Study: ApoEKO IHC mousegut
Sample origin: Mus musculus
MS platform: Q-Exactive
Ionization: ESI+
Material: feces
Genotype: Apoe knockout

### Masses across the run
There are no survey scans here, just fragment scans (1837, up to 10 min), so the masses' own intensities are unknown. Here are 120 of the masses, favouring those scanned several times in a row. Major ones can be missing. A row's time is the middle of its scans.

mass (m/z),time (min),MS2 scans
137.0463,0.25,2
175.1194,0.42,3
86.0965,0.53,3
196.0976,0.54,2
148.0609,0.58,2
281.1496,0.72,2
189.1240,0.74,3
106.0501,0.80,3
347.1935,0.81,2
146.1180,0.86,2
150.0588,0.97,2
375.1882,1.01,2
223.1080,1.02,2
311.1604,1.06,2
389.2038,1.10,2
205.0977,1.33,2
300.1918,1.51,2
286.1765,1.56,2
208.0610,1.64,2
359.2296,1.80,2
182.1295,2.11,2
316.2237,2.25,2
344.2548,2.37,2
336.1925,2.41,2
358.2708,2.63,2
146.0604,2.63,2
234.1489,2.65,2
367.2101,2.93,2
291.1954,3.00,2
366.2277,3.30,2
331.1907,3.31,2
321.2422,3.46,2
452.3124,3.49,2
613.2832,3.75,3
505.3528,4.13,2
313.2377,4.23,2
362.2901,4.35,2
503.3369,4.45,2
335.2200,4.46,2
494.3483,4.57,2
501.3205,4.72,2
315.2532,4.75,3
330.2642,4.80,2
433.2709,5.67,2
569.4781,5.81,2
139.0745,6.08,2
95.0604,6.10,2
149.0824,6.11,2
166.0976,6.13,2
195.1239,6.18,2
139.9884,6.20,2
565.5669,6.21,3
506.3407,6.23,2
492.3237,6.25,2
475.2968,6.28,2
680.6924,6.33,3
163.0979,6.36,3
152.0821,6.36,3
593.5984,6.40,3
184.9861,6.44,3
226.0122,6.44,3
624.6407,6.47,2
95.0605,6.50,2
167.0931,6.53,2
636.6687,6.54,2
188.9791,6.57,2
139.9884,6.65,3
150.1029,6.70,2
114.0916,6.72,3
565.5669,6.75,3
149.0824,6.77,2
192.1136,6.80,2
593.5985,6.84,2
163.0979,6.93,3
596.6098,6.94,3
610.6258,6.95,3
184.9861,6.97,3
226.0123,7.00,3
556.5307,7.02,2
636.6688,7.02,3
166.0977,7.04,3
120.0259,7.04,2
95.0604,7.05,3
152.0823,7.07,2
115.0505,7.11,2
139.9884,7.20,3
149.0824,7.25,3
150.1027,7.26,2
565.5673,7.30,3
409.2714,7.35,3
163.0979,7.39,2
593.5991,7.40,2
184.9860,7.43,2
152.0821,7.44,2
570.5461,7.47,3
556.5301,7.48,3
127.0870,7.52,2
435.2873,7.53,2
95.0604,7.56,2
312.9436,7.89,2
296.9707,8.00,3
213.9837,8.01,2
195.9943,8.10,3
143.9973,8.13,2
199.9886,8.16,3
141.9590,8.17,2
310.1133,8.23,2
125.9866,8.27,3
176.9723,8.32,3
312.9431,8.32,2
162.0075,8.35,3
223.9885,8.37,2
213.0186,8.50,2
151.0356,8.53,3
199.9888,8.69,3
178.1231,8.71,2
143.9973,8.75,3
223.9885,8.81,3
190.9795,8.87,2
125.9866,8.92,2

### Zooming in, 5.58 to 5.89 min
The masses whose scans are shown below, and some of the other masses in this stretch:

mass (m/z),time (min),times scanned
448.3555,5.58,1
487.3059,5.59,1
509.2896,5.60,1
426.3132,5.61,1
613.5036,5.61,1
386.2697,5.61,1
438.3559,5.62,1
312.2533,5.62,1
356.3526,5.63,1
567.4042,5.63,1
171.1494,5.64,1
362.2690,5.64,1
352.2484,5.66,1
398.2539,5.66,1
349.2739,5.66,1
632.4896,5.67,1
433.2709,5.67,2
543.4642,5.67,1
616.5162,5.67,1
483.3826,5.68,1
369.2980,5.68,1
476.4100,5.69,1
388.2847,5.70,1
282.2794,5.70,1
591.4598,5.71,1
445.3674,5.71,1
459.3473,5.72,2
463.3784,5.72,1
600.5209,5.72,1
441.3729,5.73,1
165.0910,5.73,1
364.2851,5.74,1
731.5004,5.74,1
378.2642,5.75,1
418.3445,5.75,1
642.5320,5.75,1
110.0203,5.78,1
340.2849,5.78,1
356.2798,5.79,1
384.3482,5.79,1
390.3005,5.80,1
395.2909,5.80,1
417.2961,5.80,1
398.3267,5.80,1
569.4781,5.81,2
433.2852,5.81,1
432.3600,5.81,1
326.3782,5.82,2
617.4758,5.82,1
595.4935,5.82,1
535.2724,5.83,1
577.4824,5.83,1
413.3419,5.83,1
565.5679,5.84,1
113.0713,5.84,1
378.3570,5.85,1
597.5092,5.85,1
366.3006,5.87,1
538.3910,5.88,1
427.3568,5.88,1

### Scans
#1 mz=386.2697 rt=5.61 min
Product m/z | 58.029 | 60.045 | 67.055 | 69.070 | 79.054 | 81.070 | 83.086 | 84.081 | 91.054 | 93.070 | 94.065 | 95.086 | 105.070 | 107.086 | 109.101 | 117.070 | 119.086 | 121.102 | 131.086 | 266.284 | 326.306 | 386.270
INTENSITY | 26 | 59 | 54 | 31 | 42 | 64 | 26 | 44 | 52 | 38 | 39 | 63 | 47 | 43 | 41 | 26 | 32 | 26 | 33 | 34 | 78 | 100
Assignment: By mass alone: 131.086 C10H11+, 121.102 C9H13+, 119.086 C9H11+, 117.070 C9H9+, 109.101 C8H13+, 107.086 C8H11+, 105.070 C8H9+, 95.086 C7H11+, 94.065 C6H8N+, 93.070 C7H9+, 91.054 C7H7+, 84.081 C5H10N+, 83.086 C6H11+, 81.070 C6H9+, 79.054 C6H7+, 69.070 C5H9+, 67.055 C5H7+, 60.045 C2H6NO+, 58.029 C2H4NO+. Often a marker: 91.054 (benzyl or tropylium), 84.081 (lysine or pipecolate immonium); isomers are possible.

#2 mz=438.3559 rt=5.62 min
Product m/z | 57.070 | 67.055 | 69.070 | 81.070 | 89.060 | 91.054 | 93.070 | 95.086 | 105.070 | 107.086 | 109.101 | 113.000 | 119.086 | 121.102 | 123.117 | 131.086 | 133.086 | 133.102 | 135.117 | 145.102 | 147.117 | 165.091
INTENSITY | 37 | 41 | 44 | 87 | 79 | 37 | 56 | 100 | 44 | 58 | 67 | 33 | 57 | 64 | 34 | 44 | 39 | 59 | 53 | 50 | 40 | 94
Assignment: By mass alone: 147.117 C11H15+, 145.102 C11H13+, 135.117 C10H15+, 133.102 C10H13+, 133.086 C6H13O3+, 131.086 C10H11+, 123.117 C9H15+, 121.102 C9H13+, 119.086 C9H11+, 109.101 C8H13+, 107.086 C8H11+, 105.070 C8H9+, 95.086 C7H11+, 93.070 C7H9+, 91.054 C7H7+, 89.060 C4H9O2+, 81.070 C6H9+, 69.070 C5H9+, 67.055 C5H7+, 57.070 C4H9+. Often a marker: 133.086 (polyethylene glycol unit), 91.054 (benzyl or tropylium), 89.060 (polyethylene glycol unit); isomers are possible.

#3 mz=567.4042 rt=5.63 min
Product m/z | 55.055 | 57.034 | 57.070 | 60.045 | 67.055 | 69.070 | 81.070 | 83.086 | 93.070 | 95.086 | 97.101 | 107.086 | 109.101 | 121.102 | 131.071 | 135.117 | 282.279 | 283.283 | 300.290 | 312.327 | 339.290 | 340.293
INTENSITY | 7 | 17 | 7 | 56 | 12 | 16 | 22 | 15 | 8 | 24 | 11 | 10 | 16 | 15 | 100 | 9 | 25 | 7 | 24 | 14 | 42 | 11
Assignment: Ion formula C36H55O5+; adduct and structure open. Likely class: Prenol lipids. This scan alone may not settle the call.
Assigned peaks: 55.055: C4H7+ | 57.034: C3H5O+ | 57.070: C4H9+ | 67.055: C5H7+ | 69.070: C5H9+ | 81.070: C6H9+ | 83.086: C6H11+ | 93.070: C7H9+ | 95.086: C7H11+ | 97.101: C7H13+ | 107.086: C8H11+ | 109.101: C8H13+ | 121.102: C9H13+ | 131.071: C6H11O3+ | 135.117: C10H15+ | 339.290: C21H39O3+

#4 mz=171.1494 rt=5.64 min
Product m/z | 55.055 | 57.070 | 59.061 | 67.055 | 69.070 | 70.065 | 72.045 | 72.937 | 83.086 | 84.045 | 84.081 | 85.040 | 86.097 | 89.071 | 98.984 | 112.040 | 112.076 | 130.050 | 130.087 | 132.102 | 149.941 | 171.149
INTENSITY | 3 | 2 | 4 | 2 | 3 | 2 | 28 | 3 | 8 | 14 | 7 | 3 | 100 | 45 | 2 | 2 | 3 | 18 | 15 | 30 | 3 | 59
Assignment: C9H19N2O+; most likely C9H18N2O as [M+H]+. No structure assigned.
Assigned peaks: 59.061: C2H7N2+ | 72.045: C3H6NO+ | 83.086: C6H11+ | 84.045: C4H6NO+ | 84.081: C5H10N+ | 86.097: C5H12N+ | 89.071: C3H9N2O+ | 171.149: precursor
Possible structures for C9H18N2O [M+H]+ (probability): 43% 3-Cyclohexyl-1,1-dimethylurea, CN(C)C(=O)NC1CCCCC1 | 57% other

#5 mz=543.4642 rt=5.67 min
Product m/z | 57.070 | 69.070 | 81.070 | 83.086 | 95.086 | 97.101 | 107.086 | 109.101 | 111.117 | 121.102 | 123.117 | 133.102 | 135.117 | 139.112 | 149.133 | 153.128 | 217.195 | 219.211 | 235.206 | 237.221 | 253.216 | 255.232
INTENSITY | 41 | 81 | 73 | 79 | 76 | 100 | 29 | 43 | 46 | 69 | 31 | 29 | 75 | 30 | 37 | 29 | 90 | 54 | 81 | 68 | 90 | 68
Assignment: By mass alone: 153.128 C10H17O+, 149.133 C11H17+, 139.112 C9H15O+, 135.117 C10H15+, 133.102 C10H13+, 123.117 C9H15+, 121.102 C9H13+, 111.117 C8H15+, 109.101 C8H13+, 107.086 C8H11+, 97.101 C7H13+, 95.086 C7H11+, 83.086 C6H11+, 81.070 C6H9+, 69.070 C5H9+, 57.070 C4H9+. Formula candidates: C32H63O6+, score 0.47.

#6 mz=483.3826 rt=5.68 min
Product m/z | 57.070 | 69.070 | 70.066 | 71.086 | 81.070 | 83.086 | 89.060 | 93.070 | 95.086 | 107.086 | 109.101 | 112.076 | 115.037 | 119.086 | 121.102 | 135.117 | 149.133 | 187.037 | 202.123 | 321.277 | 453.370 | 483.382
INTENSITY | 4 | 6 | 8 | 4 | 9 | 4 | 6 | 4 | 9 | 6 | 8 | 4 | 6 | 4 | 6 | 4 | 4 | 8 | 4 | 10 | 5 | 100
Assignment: By mass alone: 149.133 C11H17+, 135.117 C10H15+, 121.102 C9H13+, 119.086 C9H11+, 112.076 C6H10NO+, 109.101 C8H13+, 107.086 C8H11+, 95.086 C7H11+, 93.070 C7H9+, 89.060 C4H9O2+, 83.086 C6H11+, 81.070 C6H9+, 71.086 C5H11+, 70.066 C4H8N+, 69.070 C5H9+, 57.070 C4H9+. Often a marker: 89.060 (polyethylene glycol unit), 70.066 (proline immonium); isomers are possible.

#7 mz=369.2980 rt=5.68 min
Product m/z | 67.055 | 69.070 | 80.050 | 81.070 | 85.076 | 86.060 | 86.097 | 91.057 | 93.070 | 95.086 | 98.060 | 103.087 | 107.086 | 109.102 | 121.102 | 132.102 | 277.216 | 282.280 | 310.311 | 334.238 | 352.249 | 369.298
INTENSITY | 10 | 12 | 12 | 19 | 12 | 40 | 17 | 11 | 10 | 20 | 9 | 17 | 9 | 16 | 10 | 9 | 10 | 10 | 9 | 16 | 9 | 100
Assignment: By mass alone: 132.102 C6H14NO2+, 121.102 C9H13+, 109.102 C8H13+, 107.086 C8H11+, 103.087 C4H11N2O+, 98.060 C5H8NO+, 95.086 C7H11+, 93.070 C7H9+, 86.097 C5H12N+, 86.060 C4H8NO+, 85.076 C4H9N2+, 81.070 C6H9+, 80.050 C5H6N+, 69.070 C5H9+, 67.055 C5H7+. Often a marker: 86.097 (leucine or isoleucine immonium); isomers are possible.

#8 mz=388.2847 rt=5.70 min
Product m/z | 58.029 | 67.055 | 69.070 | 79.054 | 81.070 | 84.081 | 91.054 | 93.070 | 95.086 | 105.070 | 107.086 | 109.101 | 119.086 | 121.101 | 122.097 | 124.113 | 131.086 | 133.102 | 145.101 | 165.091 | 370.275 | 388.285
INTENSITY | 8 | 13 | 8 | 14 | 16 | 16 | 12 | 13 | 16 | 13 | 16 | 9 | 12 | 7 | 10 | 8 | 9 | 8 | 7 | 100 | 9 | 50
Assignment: Ion formula C24H38NO3+; adduct and structure open.
Assigned peaks: 58.029: C2H4NO+ | 67.055: C5H7+ | 69.070: C5H9+ | 79.054: C6H7+ | 81.070: C6H9+ | 84.081: C5H10N+ | 91.054: C7H7+ | 93.070: C7H9+ | 95.086: C7H11+ | 105.070: C8H9+ | 107.086: C8H11+ | 109.101: C8H13+ | 119.086: C9H11+ | 121.101: C9H13+ | 122.097: C8H12N+ | 124.113: C8H14N+ | 131.086: C10H11+ | 133.102: C10H13+ | 145.101: C11H13+ | 165.091: C10H13O2+ | 370.275: C24H36NO2+ | 388.285: precursor

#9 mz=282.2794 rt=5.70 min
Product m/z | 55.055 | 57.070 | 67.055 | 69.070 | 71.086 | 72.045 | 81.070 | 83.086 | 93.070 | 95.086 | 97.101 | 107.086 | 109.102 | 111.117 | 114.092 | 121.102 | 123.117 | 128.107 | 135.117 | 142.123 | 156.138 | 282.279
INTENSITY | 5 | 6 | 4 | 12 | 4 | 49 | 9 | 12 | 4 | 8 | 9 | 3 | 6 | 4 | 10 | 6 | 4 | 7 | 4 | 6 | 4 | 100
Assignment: Ion formula C18H36NO+; adduct and structure open. Likely class: Fatty Acyls.
Assigned peaks: 55.055: C4H7+ | 57.070: C4H9+ | 67.055: C5H7+ | 69.070: C5H9+ | 71.086: C5H11+ | 72.045: C3H6NO+ | 81.070: C6H9+ | 83.086: C6H11+ | 93.070: C7H9+ | 95.086: C7H11+ | 97.101: C7H13+ | 107.086: C8H11+ | 109.102: C8H13+ | 111.117: C8H15+ | 114.092: C6H12NO+ | 121.102: C9H13+ | 123.117: C9H15+ | 128.107: C7H14NO+ | 135.117: C10H15+ | 142.123: C8H16NO+ | 156.138: C9H18NO+ | 282.279: precursor

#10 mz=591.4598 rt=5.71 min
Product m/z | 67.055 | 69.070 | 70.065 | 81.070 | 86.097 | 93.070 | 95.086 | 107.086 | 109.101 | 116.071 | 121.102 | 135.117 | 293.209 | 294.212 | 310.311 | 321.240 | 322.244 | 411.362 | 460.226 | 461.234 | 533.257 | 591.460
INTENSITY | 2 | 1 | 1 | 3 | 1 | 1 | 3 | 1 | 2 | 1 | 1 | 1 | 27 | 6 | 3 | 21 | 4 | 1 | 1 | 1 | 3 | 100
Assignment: C34H64NaO6+; most likely C34H64O6 as [M+Na]+. No structure assigned. This ion alone may not settle the call.
Assigned peaks: 67.055: C5H7+ | 69.070: C5H9+ | 81.070: C6H9+ | 93.070: C7H9+ | 95.086: C7H11+ | 107.086: C8H11+ | 109.101: C8H13+ | 121.102: C9H13+ | 135.117: C10H15+ | 293.209: C16H30NaO3+ | 321.240: C18H34NaO3+ | 591.460: precursor

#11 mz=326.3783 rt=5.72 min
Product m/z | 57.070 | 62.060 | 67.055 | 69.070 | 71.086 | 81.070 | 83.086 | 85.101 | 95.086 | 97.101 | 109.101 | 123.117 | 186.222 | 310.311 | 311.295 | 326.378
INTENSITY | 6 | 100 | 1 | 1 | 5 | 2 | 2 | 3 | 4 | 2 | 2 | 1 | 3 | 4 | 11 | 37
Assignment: Ion formula C22H48N+; adduct and structure open. Some main peaks are unassigned, so the spectrum may be mixed.

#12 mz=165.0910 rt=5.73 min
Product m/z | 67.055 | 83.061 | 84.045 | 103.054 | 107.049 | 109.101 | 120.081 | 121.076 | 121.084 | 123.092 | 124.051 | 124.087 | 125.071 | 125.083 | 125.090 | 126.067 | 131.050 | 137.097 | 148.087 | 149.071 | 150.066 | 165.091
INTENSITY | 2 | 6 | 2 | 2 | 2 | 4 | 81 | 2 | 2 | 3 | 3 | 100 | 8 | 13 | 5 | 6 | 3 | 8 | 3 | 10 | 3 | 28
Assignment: By mass alone: 137.097 C9H13O+, 126.067 C5H8N3O+, 125.071 C6H9N2O+, 124.087 C6H10N3+, 120.081 C8H10N+. Often a marker: 120.081 (phenylalanine immonium); isomers are possible.

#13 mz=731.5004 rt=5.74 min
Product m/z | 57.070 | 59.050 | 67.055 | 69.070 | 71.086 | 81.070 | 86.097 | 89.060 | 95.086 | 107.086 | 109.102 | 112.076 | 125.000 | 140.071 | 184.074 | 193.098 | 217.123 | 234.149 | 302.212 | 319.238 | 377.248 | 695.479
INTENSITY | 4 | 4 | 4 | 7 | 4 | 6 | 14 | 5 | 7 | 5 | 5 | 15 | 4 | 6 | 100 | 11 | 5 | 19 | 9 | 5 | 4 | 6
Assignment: Formula candidates: C45H67N2O6+, score 0.53. The first would be C45H66N2O6 as [M+H]+. If C45H67N2O6+: peaks explained: 695.479 C45H63N2O4+, 319.238 C19H31N2O2+, 302.212 C19H28NO2+, 234.149 C14H20NO2+, 217.123 C14H17O2+, 193.098 C10H13N2O2+, 140.071 C7H10NO2+, 112.076 C6H10NO+, 109.102 C8H13+, 107.086 C8H11+, 95.086 C7H11+, 86.097 C5H12N+, 81.070 C6H9+, 71.086 C5H11+, 69.070 C5H9+.

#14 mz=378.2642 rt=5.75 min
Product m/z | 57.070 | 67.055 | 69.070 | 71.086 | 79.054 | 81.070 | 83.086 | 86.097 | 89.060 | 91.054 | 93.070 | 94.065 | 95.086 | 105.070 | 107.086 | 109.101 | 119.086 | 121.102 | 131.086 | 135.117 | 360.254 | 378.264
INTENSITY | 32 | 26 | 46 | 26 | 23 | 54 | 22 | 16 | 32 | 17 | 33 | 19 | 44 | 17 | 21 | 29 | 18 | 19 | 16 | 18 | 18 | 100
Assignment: Ion formula C22H36NO4+; adduct and structure open.
Assigned peaks: 57.070: C4H9+ | 67.055: C5H7+ | 69.070: C5H9+ | 71.086: C5H11+ | 79.054: C6H7+ | 81.070: C6H9+ | 83.086: C6H11+ | 86.097: C5H12N+ | 91.054: C7H7+ | 93.070: C7H9+ | 94.065: C6H8N+ | 95.086: C7H11+ | 105.070: C8H9+ | 107.086: C8H11+ | 109.101: C8H13+ | 119.086: C9H11+ | 121.102: C9H13+ | 131.086: C10H11+ | 135.117: C10H15+ | 360.254: C22H34NO3+ | 378.264: precursor

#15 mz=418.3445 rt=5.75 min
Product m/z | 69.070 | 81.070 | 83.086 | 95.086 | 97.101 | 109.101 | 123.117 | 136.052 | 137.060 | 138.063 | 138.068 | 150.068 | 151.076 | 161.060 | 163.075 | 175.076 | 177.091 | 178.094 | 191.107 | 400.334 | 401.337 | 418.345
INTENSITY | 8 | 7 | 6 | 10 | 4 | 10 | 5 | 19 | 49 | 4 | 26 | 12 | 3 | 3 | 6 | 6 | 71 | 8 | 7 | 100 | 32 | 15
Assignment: Neutral losses: H2O to 400.334. By mass alone: 137.060 C8H9O2+, 123.117 C9H15+, 109.101 C8H13+, 95.086 C7H11+, 83.086 C6H11+, 81.070 C6H9+, 69.070 C5H9+. Formula candidates: C24H49ClNO2+, score 0.19; C25H44N3O2+, score 0.10.

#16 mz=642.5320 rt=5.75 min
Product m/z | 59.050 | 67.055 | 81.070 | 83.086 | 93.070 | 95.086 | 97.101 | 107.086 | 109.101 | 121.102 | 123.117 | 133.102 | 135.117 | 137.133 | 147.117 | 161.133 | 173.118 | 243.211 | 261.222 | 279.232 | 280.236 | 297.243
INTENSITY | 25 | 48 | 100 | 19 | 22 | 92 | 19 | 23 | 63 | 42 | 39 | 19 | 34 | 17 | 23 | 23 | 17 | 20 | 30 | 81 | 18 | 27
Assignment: Ion formula probably C37H72NO7+.
Assigned peaks: 59.050: C3H7O+ | 67.055: C5H7+ | 81.070: C6H9+ | 83.086: C6H11+ | 93.070: C7H9+ | 95.086: C7H11+ | 97.101: C7H13+ | 107.086: C8H11+ | 109.101: C8H13+ | 121.102: C9H13+ | 123.117: C9H15+ | 133.102: C10H13+ | 135.117: C10H15+ | 137.133: C10H17+ | 147.117: C11H15+ | 161.133: C12H17+ | 173.118: C9H17O3+ | 243.211: C18H27+ | 261.222: C18H29O+ | 279.232: C18H31O2+ | 297.243: C18H33O3+

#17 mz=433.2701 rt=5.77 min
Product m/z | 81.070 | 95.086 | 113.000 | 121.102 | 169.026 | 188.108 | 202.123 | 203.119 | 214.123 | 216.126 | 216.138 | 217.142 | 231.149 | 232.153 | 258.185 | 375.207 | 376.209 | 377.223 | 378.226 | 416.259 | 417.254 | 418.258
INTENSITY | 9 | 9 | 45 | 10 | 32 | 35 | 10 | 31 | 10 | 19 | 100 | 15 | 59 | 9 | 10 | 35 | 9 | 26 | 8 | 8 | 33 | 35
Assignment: Ion formula probably C22H42O6P+. This scan alone may not settle the call.

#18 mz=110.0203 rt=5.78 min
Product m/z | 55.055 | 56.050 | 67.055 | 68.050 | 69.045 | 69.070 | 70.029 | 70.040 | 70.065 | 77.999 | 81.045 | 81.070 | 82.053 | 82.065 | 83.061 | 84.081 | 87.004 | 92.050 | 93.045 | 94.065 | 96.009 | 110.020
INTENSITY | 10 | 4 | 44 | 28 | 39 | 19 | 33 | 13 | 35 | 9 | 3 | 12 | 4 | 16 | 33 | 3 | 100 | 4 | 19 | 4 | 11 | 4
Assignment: By mass alone: 70.029 C3H4NO+.

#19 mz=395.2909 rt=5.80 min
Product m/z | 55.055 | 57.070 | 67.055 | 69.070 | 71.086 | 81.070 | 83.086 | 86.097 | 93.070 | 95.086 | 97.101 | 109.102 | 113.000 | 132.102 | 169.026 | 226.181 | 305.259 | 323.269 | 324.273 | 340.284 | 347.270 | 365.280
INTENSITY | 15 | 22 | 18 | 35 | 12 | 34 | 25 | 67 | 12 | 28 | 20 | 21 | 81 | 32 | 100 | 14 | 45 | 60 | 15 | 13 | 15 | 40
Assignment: Ion formula probably C22H39N2O4+. This ion alone may not settle the call.
Assigned peaks: 55.055: C4H7+ | 57.070: C4H9+ | 67.055: C5H7+ | 69.070: C5H9+ | 71.086: C5H11+ | 81.070: C6H9+ | 83.086: C6H11+ | 86.097: C5H12N+ | 93.070: C7H9+ | 95.086: C7H11+ | 97.101: C7H13+ | 109.102: C8H13+ | 132.102: C6H14NO2+ | 226.181: C13H24NO2+ | 305.259: C19H33N2O+ | 323.269: C19H35N2O2+ | 347.270: C21H35N2O2+ | 365.280: C21H37N2O3+

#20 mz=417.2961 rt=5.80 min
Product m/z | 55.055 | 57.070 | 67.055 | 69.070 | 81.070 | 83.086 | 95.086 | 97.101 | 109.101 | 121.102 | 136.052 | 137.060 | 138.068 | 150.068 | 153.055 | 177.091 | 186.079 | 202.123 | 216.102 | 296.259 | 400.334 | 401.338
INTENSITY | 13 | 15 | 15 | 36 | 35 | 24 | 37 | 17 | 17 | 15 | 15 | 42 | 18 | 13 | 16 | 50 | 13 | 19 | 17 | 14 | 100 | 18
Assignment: By mass alone: 153.055 C8H9O3+, 137.060 C8H9O2+, 121.102 C9H13+, 109.101 C8H13+, 97.101 C7H13+, 95.086 C7H11+, 83.086 C6H11+, 81.070 C6H9+, 69.070 C5H9+, 67.055 C5H7+, 57.070 C4H9+, 55.055 C4H7+.

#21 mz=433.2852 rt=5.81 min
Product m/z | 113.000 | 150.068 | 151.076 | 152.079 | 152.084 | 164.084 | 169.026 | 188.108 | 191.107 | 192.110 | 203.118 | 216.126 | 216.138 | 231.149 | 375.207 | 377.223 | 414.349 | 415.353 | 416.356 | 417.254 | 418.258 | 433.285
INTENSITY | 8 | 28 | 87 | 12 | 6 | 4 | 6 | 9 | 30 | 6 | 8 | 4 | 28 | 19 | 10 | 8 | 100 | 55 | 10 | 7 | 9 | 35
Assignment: Ion formula C28H37N2O2+; adduct and structure open. This scan alone may not settle the call.
Assigned peaks: 150.068: C9H10O2+• | 151.076: C9H11O2+ | 188.108: C12H14NO+ | 191.107: C12H15O2+ | 203.118: C12H15N2O+ | 216.138: C14H18NO+ | 231.149: C14H19N2O+ | 375.207: C24H27N2O2+ | 377.223: C24H29N2O2+ | 417.254: C27H33N2O2+ | 433.285: precursor

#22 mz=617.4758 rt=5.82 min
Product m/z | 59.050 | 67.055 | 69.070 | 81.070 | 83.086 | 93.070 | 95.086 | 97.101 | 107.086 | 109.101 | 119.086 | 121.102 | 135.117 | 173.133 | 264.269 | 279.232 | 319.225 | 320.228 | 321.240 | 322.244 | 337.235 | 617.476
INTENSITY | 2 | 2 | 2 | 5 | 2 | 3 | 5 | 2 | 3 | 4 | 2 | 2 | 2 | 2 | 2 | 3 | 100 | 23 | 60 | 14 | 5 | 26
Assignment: C36H66NaO6+; most likely C36H66O6 as [M+Na]+. No structure assigned.
Assigned peaks: 81.070: C6H9+ | 95.086: C7H11+ | 109.101: C8H13+ | 319.225: C18H32NaO3+ | 321.240: C18H34NaO3+ | 337.235: C18H34NaO4+ | 617.476: precursor

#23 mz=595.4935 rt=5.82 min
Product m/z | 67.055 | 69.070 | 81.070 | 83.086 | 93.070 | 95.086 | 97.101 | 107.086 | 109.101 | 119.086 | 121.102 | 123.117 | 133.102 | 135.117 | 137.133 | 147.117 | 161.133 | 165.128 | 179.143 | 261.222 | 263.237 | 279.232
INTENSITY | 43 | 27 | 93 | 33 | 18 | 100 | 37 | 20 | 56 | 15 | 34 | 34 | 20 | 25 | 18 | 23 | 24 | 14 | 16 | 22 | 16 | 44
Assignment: Appears at about the same time as scan 22, and the two masses fit one molecule, C36H66O6, as [M+Na]+ there and [M+H]+ here. That would make the ion C36H67O6+.
Assigned peaks: 67.055: C5H7+ | 69.070: C5H9+ | 81.070: C6H9+ | 83.086: C6H11+ | 93.070: C7H9+ | 95.086: C7H11+ | 97.101: C7H13+ | 107.086: C8H11+ | 109.101: C8H13+ | 119.086: C9H11+ | 121.102: C9H13+ | 123.117: C9H15+ | 133.102: C10H13+ | 135.117: C10H15+ | 137.133: C10H17+ | 147.117: C11H15+ | 161.133: C12H17+ | 165.128: C11H17O+ | 179.143: C12H19O+ | 261.222: C18H29O+ | 263.237: C18H31O+ | 279.232: C18H31O2+

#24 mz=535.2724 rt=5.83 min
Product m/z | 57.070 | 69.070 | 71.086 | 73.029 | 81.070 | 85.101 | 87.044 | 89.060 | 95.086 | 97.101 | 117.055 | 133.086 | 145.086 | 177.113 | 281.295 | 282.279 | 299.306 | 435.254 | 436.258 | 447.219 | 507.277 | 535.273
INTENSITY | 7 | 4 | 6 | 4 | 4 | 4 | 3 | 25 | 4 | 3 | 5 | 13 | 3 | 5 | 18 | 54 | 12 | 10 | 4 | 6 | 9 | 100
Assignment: By mass alone: 145.086 C7H13O3+, 133.086 C6H13O3+, 117.055 C5H9O3+, 97.101 C7H13+, 95.086 C7H11+, 89.060 C4H9O2+, 87.044 C4H7O2+, 85.101 C6H13+, 81.070 C6H9+, 73.029 C3H5O2+, 71.086 C5H11+, 69.070 C5H9+, 57.070 C4H9+. Often a marker: 133.086 (polyethylene glycol unit), 89.060 (polyethylene glycol unit); isomers are possible.

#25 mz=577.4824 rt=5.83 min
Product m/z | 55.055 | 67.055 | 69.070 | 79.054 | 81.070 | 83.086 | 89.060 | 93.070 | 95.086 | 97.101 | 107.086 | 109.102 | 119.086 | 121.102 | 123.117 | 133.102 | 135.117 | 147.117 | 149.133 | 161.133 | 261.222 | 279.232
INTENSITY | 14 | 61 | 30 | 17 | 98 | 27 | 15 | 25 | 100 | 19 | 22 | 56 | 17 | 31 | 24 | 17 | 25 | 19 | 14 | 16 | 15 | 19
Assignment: Ion formula probably C36H65O5+. This ion alone may not settle the call.
Assigned peaks: 55.055: C4H7+ | 67.055: C5H7+ | 69.070: C5H9+ | 79.054: C6H7+ | 81.070: C6H9+ | 83.086: C6H11+ | 93.070: C7H9+ | 95.086: C7H11+ | 97.101: C7H13+ | 107.086: C8H11+ | 109.102: C8H13+ | 119.086: C9H11+ | 121.102: C9H13+ | 123.117: C9H15+ | 133.102: C10H13+ | 135.117: C10H15+ | 147.117: C11H15+ | 149.133: C11H17+ | 161.133: C12H17+ | 261.222: C18H29O+ | 279.232: C18H31O2+

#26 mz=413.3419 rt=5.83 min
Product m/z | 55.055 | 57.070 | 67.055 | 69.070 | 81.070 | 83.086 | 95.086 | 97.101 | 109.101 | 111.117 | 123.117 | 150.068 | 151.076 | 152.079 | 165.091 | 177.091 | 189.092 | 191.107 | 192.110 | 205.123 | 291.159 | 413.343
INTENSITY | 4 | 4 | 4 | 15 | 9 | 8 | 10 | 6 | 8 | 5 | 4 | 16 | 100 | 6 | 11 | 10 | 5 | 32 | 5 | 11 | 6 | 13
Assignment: Ion formula C28H45O2+; adduct and structure open. Likely class: Prenol lipids.
Assigned peaks: 57.070: C4H9+ | 69.070: C5H9+ | 81.070: C6H9+ | 83.086: C6H11+ | 95.086: C7H11+ | 97.101: C7H13+ | 109.101: C8H13+ | 111.117: C8H15+ | 123.117: C9H15+ | 150.068: C9H10O2+• | 151.076: C9H11O2+ | 165.091: C10H13O2+ | 177.091: C11H13O2+ | 189.092: C12H13O2+ | 191.107: C12H15O2+ | 205.123: C13H17O2+ | 413.343: precursor

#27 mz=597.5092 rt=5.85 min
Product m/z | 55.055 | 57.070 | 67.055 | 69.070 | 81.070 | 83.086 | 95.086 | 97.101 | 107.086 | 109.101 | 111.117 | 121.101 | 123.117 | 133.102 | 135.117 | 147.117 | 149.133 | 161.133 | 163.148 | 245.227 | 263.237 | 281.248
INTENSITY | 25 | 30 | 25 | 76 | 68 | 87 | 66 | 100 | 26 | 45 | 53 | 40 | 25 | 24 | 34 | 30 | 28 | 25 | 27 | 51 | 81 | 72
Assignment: Ion formula C36H69O6+; adduct and structure open. Likely class: Fatty Acyls.
Assigned peaks: 55.055: C4H7+ | 57.070: C4H9+ | 67.055: C5H7+ | 69.070: C5H9+ | 81.070: C6H9+ | 83.086: C6H11+ | 95.086: C7H11+ | 97.101: C7H13+ | 107.086: C8H11+ | 109.101: C8H13+ | 111.117: C8H15+ | 121.101: C9H13+ | 123.117: C9H15+ | 133.102: C10H13+ | 135.117: C10H15+ | 147.117: C11H15+ | 149.133: C11H17+ | 161.133: C12H17+ | 163.148: C12H19+ | 245.227: C18H29+ | 263.237: C18H31O+ | 281.248: C18H33O2+

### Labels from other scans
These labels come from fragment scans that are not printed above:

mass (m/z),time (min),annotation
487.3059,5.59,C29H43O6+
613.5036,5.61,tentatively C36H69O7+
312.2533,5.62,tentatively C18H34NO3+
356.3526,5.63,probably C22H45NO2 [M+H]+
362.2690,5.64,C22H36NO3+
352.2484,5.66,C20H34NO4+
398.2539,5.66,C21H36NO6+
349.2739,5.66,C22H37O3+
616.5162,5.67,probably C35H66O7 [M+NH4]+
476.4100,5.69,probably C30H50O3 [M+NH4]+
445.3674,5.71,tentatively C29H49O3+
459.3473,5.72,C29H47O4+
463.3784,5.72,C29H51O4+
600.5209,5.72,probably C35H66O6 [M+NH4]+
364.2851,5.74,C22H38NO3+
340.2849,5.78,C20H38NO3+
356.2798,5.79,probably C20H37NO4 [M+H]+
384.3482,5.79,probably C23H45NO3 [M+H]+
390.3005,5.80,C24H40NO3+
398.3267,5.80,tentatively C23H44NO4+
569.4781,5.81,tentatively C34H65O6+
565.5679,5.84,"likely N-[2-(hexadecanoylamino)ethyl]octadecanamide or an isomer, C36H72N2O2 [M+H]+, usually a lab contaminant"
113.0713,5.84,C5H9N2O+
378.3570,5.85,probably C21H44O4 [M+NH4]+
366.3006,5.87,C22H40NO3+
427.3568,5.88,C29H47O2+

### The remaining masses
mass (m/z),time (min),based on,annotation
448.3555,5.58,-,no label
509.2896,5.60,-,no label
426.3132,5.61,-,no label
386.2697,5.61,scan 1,no label
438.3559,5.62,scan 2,no label
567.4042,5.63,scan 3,probably C36H55O5+
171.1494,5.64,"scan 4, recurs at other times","probably C9H18N2O [M+H]+ (perhaps background, or a peak's tail)"
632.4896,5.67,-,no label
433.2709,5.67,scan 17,tentatively C22H42O6P+
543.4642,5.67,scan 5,no label
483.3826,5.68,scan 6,no label
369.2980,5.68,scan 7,no label
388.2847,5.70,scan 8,C24H38NO3+
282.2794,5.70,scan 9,C18H36NO+
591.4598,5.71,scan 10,probably C34H64O6 [M+Na]+
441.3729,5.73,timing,probably [M+H-H2O]+ of the molecule that gives 476.4100 (C30H50O3)
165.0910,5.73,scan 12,no label
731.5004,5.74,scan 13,no label
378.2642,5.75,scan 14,C22H36NO4+
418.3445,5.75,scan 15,no label
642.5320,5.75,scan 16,tentatively C37H72NO7+
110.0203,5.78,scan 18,no label
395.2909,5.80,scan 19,tentatively C22H39N2O4+
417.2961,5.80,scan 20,no label
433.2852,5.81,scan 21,probably C28H37N2O2+
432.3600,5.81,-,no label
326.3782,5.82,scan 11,probably C22H48N+ (the spectrum may be mixed)
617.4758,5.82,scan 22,probably C36H66O6 [M+Na]+
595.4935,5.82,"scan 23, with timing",probably [M+H]+ of the molecule that gives 617.4758 (C36H66O6)
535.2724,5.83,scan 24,no label
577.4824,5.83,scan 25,tentatively C36H65O5+
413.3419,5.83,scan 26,C28H45O2+
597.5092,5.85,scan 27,C36H69O6+
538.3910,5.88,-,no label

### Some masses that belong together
- At 5.69 min, 2 masses probably come from one molecule, C30H50O3: 476.4100 [M+NH4]+ and 441.3729 [M+H-H2O]+.
- At 5.82 min, 2 masses probably come from one molecule, C36H66O6: 617.4758 [M+Na]+ and 595.4935 [M+H]+.